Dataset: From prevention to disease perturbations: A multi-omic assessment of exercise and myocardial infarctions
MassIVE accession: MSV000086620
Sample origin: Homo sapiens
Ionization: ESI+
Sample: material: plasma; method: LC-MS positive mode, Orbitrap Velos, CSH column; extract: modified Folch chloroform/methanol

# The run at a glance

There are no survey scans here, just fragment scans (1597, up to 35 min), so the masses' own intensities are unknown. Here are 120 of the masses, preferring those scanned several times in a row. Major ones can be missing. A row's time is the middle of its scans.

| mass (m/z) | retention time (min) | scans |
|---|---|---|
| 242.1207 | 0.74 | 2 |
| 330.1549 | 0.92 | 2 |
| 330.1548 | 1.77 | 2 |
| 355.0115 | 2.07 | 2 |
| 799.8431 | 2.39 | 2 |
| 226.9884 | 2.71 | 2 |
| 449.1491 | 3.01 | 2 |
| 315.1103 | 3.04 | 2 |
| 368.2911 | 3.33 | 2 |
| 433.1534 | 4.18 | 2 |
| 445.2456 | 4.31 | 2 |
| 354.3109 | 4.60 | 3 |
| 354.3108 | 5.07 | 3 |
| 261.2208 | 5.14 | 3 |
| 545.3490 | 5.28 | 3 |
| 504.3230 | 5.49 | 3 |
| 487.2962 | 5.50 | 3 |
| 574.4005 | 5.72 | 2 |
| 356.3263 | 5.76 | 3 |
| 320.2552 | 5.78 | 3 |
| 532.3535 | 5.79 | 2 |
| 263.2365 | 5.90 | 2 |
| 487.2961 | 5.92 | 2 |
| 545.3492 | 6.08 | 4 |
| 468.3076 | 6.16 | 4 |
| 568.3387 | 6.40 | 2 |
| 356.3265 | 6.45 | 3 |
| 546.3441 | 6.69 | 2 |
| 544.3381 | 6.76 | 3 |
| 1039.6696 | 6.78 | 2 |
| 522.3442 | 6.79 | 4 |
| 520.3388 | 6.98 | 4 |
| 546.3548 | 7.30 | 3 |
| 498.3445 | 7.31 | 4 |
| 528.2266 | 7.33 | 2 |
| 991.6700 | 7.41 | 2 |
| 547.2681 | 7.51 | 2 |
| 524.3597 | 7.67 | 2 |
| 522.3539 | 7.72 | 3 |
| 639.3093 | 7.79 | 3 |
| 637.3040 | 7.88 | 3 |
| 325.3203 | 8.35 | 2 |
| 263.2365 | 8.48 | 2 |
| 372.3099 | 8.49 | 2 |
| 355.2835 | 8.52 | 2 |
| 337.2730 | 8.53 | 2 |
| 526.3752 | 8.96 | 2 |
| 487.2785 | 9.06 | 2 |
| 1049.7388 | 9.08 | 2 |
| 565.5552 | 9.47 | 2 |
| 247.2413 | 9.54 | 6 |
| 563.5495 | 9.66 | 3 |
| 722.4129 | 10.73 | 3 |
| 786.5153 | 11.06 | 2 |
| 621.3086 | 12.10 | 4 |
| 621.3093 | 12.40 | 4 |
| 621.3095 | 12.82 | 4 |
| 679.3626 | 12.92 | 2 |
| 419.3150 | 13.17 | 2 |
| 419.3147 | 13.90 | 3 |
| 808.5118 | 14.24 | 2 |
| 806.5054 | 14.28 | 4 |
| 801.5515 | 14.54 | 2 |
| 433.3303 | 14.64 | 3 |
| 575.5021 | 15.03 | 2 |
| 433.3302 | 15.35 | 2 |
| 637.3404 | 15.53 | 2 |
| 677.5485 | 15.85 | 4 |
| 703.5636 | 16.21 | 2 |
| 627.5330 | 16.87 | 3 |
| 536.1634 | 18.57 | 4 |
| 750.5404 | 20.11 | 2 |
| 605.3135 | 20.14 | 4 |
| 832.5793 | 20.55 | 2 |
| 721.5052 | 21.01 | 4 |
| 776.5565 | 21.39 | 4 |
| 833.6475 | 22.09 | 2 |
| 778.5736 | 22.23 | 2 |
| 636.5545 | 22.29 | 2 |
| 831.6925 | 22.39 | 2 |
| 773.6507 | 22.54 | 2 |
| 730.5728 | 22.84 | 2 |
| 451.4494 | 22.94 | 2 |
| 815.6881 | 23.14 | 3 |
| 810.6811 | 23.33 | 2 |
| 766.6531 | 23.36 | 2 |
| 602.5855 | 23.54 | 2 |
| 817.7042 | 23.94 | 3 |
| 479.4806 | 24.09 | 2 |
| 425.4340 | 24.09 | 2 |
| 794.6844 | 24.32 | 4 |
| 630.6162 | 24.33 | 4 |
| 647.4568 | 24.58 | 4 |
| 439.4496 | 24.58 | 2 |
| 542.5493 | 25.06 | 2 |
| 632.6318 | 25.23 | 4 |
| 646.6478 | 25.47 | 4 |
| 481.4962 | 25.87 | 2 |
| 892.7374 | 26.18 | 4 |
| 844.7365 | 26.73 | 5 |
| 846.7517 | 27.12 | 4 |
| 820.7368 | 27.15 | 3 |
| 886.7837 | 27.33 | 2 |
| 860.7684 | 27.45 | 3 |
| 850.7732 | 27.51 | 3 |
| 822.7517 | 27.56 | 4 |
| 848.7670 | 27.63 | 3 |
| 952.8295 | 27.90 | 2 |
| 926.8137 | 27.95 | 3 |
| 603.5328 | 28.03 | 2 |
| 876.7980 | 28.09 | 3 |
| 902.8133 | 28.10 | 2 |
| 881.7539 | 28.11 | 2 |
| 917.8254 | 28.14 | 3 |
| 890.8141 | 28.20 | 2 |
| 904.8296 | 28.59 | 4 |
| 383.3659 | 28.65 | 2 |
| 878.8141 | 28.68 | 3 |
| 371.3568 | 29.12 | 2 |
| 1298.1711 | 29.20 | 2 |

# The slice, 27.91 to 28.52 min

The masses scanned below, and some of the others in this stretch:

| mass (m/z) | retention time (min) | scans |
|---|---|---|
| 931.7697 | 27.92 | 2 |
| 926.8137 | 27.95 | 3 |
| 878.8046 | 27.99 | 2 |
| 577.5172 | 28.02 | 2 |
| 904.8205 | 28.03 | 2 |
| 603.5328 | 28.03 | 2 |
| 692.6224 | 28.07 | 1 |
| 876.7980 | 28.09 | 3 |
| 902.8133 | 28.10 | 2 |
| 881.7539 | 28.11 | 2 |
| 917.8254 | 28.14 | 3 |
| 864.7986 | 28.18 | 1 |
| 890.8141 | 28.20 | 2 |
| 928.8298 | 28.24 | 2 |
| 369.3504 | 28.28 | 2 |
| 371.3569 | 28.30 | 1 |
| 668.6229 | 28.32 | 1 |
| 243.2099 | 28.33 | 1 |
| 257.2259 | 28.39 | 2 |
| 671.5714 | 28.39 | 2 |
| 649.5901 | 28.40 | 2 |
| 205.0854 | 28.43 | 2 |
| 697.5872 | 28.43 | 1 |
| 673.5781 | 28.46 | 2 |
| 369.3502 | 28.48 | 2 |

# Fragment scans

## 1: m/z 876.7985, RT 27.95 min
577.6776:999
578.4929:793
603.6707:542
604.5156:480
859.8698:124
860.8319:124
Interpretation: Best ion formula, uncertain: C55H106NO6+.

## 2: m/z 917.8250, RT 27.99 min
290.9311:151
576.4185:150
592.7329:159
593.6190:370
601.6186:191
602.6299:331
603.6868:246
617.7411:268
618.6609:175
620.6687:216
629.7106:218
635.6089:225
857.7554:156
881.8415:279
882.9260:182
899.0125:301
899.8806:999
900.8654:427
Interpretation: Best ion formula, uncertain: C57H109N2O6+. This scan alone may not settle the call.

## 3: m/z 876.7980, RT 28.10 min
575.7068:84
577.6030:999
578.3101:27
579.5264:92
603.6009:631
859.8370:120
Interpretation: Best ion formula, uncertain: C55H106NO6+. This scan alone may not settle the call.

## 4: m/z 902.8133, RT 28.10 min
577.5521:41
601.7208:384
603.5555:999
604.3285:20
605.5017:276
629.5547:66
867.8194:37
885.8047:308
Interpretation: Best ion formula, uncertain: C57H108NO6+. This scan alone may not settle the call. (p = 0.89).
Assigned peaks:
m/z 603.5555 C36H75O6+
m/z 605.5017 C37H67NO5+•

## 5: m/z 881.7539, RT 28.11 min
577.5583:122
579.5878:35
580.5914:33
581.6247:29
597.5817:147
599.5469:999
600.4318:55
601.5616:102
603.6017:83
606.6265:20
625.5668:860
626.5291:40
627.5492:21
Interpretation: Ion formula C55H102NaO6+; adduct and structure open. This scan alone may not settle the call.

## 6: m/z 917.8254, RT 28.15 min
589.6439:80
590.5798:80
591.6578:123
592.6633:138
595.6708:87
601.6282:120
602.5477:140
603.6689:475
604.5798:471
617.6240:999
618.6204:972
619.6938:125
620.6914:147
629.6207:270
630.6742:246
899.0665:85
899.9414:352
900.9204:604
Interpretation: Best ion formula, uncertain: C57H109N2O6+. This scan alone may not settle the call. (p = 0.77).
Assigned peaks:
m/z 601.6282 C42H81O+
m/z 617.6240 C42H81O2+
m/z 618.6204 C41H80NO2+

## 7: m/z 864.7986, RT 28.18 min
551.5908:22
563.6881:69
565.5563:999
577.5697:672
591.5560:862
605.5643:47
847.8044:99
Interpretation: Ion formula C54H106NO6+; adduct and structure open. (p = 0.96). Class: Glycerolipids. This scan alone may not settle the call.
Assigned peaks:
m/z 565.5563 C37H73O3+

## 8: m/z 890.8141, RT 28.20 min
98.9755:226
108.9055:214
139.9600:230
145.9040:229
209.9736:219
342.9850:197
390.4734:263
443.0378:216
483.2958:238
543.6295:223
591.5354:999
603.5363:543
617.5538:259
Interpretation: Ion formula C56H108NO6+; adduct and structure open.

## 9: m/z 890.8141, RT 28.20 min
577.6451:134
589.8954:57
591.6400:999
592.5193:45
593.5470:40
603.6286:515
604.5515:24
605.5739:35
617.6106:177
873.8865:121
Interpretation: Ion formula C56H108NO6+; adduct and structure open. This scan alone may not settle the call.

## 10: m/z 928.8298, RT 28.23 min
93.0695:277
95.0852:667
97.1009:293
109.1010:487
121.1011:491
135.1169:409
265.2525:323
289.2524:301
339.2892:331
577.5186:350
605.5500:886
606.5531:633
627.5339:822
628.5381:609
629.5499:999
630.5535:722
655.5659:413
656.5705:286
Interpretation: [M+NH4]+ of TG 56:4, C59H106O6 (rule-based lipid annotation).
Assigned peaks:
m/z 93.0695 C7H9+
m/z 95.0852 C7H11+
m/z 97.1009 C7H13+
m/z 109.1010 C8H13+
m/z 121.1011 C9H13+
m/z 135.1169 C10H15+
m/z 265.2525 C18H33O+
m/z 289.2524 C20H33O+
m/z 339.2892 C21H39O3+
m/z 577.5186 C37H69O4+
m/z 605.5500 C39H73O4+
m/z 627.5339 C41H71O4+
m/z 629.5499 C41H73O4+
m/z 655.5659 C43H75O4+

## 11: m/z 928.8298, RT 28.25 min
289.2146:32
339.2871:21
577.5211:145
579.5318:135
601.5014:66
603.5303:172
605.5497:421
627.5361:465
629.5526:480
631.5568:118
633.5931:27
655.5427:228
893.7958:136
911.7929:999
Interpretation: Ion formula C59H110NO6+; adduct and structure open. (p = 1.00). Class: Glycerolipids.
Assigned peaks:
m/z 577.5211 C37H69O4+
m/z 579.5318 C37H71O4+
m/z 605.5497 C39H73O4+
m/z 627.5361 C41H71O4+
m/z 629.5526 C41H73O4+
m/z 893.7958 C59H105O5+ loss of H2O + NH3

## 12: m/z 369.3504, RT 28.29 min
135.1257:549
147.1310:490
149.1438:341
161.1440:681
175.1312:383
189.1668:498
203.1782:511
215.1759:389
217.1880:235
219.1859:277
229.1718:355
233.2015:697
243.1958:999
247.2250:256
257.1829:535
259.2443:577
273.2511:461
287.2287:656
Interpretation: Best ion formula, uncertain: C27H45+. This scan alone may not settle the call. Some main peaks are unassigned, so the spectrum may be mixed.

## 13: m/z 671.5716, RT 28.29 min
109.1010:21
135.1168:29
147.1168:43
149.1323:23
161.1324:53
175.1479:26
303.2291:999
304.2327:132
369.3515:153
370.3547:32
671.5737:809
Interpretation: A weak lead: CE 18:2, C45H76O2, [M+Na]+. (p = 0.58).
Assigned peaks:
m/z 147.1168 C11H15+
m/z 161.1324 C12H17+
m/z 303.2291 C18H32NaO2+
m/z 369.3515 C27H45+
m/z 671.5737 precursor

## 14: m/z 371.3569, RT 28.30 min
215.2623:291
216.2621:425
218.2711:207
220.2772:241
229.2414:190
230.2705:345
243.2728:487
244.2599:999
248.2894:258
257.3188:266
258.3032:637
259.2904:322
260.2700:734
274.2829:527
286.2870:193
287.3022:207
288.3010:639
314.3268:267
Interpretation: Best ion formula, uncertain: C27H45+. What was isolated is the M+2 isotope of that ion.

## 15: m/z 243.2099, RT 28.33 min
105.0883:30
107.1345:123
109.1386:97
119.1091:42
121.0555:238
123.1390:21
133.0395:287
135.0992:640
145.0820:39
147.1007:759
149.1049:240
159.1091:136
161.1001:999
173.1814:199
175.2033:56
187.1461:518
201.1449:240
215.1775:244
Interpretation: Ion formula C18H27+; adduct and structure open. This scan alone may not settle the call. Some main peaks are unassigned, so the spectrum may be mixed.

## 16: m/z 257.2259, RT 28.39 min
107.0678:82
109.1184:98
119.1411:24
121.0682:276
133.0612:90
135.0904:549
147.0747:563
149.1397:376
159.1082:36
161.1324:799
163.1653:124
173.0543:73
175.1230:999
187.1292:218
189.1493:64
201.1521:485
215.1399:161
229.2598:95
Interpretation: Ion formula C19H29+; adduct and structure open. This scan alone may not settle the call. Some main peaks are unassigned, so the spectrum may be mixed.

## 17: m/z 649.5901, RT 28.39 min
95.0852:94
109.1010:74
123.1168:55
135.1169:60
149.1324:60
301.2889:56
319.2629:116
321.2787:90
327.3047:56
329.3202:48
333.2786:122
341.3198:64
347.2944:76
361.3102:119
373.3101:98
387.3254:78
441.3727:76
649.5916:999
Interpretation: Appears at about the same time as scan 13, and the two masses fit one molecule, C45H76O2, as [M+Na]+ there and [M+H]+ here. The ion is then C45H77O2+.
Assigned peaks:
m/z 95.0852 C7H11+
m/z 109.1010 C8H13+
m/z 123.1168 C9H15+
m/z 135.1169 C10H15+
m/z 149.1324 C11H17+
m/z 301.2889 C22H37+
m/z 319.2629 C21H35O2+
m/z 321.2787 C21H37O2+
m/z 327.3047 C24H39+
m/z 329.3202 C24H41+
m/z 333.2786 C22H37O2+
m/z 341.3198 C25H41+
m/z 347.2944 C23H39O2+
m/z 361.3102 C24H41O2+
m/z 373.3101 C25H41O2+
m/z 387.3254 C26H43O2+
m/z 441.3727 C30H49O2+
m/z 649.5916 precursor

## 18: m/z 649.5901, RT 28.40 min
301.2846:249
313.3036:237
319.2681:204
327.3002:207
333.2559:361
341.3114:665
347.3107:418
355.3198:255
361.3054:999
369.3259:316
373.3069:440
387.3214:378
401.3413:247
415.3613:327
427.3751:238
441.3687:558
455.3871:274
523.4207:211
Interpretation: Comes out with scan 13, and together they fit one molecule, C45H76O2, as [M+Na]+ there and [M+H]+ here. The ion is then C45H77O2+.

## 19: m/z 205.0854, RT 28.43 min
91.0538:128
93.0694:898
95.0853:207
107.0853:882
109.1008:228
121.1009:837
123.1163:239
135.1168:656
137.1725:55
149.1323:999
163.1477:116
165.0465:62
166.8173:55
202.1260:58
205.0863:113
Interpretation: Ion formula C12H13O3+; adduct and structure open. (p = 0.97).
Assigned peaks:
m/z 91.0538 C7H7+
m/z 93.0694 C7H9+
m/z 107.0853 C8H11+ loss of C4H2O3
m/z 121.1009 C9H13+ loss of C3O3
m/z 205.0863 precursor

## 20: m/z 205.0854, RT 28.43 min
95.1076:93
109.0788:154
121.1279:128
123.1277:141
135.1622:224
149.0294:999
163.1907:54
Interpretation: Best ion formula, uncertain: C12H13O3+. Some main peaks are unassigned, so the spectrum may be mixed.

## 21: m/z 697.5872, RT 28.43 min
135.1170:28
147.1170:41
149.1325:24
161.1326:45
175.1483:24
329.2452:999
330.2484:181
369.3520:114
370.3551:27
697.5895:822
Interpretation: Likely formula C47H78O2 ([M+Na]+, ion C47H78NaO2+). (p = 0.94). Class: Steroids and steroid derivatives.
Assigned peaks:
m/z 147.1170 C11H15+
m/z 161.1326 C12H17+
m/z 329.2452 C20H34NaO2+
m/z 369.3520 C27H45+
m/z 697.5895 precursor

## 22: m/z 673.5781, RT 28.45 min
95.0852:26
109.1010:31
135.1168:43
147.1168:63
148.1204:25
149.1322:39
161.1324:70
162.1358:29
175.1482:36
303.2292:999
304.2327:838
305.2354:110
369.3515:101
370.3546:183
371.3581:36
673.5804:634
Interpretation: Ion formula C45H76NaO2+; adduct and structure open. What was isolated is the M+2 isotope of that ion.

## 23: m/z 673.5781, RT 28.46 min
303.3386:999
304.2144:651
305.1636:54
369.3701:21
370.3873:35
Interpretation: Ion formula C45H76NaO2+; adduct and structure open. What was isolated is the M+2 isotope of that ion.

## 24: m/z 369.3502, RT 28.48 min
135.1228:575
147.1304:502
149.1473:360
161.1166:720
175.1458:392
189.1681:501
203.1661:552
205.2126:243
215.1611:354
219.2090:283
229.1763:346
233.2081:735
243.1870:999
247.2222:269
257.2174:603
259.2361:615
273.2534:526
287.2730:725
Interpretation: Best ion formula, uncertain: C27H45+. This scan alone may not settle the call. Some main peaks are unassigned, so the spectrum may be mixed.

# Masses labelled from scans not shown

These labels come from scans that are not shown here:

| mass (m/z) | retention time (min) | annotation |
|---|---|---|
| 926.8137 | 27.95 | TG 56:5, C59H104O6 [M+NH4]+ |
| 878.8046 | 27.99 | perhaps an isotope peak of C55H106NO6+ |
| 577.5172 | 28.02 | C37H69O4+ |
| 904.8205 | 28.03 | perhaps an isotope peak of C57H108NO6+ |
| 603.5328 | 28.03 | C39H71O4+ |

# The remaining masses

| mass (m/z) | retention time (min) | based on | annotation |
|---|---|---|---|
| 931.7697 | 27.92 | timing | probably [M+Na]+ of the molecule that gives 926.8137 (TG 56:5) |
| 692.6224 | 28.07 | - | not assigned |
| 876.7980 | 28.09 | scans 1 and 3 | tentatively C55H106NO6+ |
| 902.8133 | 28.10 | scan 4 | tentatively C57H108NO6+ |
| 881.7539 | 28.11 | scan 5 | probably C55H102NaO6+ |
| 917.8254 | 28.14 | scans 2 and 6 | tentatively C57H109N2O6+ |
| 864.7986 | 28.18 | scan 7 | probably C54H106NO6+ |
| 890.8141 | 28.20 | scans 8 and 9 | probably C56H108NO6+ |
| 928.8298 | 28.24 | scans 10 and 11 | TG 56:4, C59H106O6 [M+NH4]+ |
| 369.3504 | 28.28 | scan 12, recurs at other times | tentatively C27H45+ (the spectrum may be mixed) (perhaps background, or a peak's tail) |
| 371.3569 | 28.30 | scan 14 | perhaps an isotope peak of C27H45+ |
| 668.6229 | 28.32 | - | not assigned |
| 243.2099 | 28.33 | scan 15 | probably C18H27+ (the spectrum may be mixed) |
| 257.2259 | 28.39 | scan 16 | probably C19H29+ (the spectrum may be mixed) |
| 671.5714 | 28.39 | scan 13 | tentatively CE 18:2, C45H76O2 [M+Na]+ |
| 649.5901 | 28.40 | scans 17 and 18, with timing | probably [M+H]+ of the molecule that gives 671.5714 (tentatively CE 18:2) |
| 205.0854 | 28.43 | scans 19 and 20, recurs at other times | C12H13O3+ (perhaps background, or a peak's tail) |
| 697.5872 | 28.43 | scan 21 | probably C47H78O2 [M+Na]+ |
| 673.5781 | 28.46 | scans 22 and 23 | perhaps an isotope peak of C45H76NaO2+ |
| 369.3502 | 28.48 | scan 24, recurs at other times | tentatively C27H45+ (the spectrum may be mixed) (perhaps background, or a peak's tail) |

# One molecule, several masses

- At 27.95 min, 2 masses probably come from one molecule, TG 56:5 (C59H104O6): 926.8137 [M+NH4]+ and 931.7697 [M+Na]+.
- At 28.39 min, 2 masses probably come from one molecule, tentatively CE 18:2 (C45H76O2): 671.5714 [M+Na]+ and 649.5901 [M+H]+.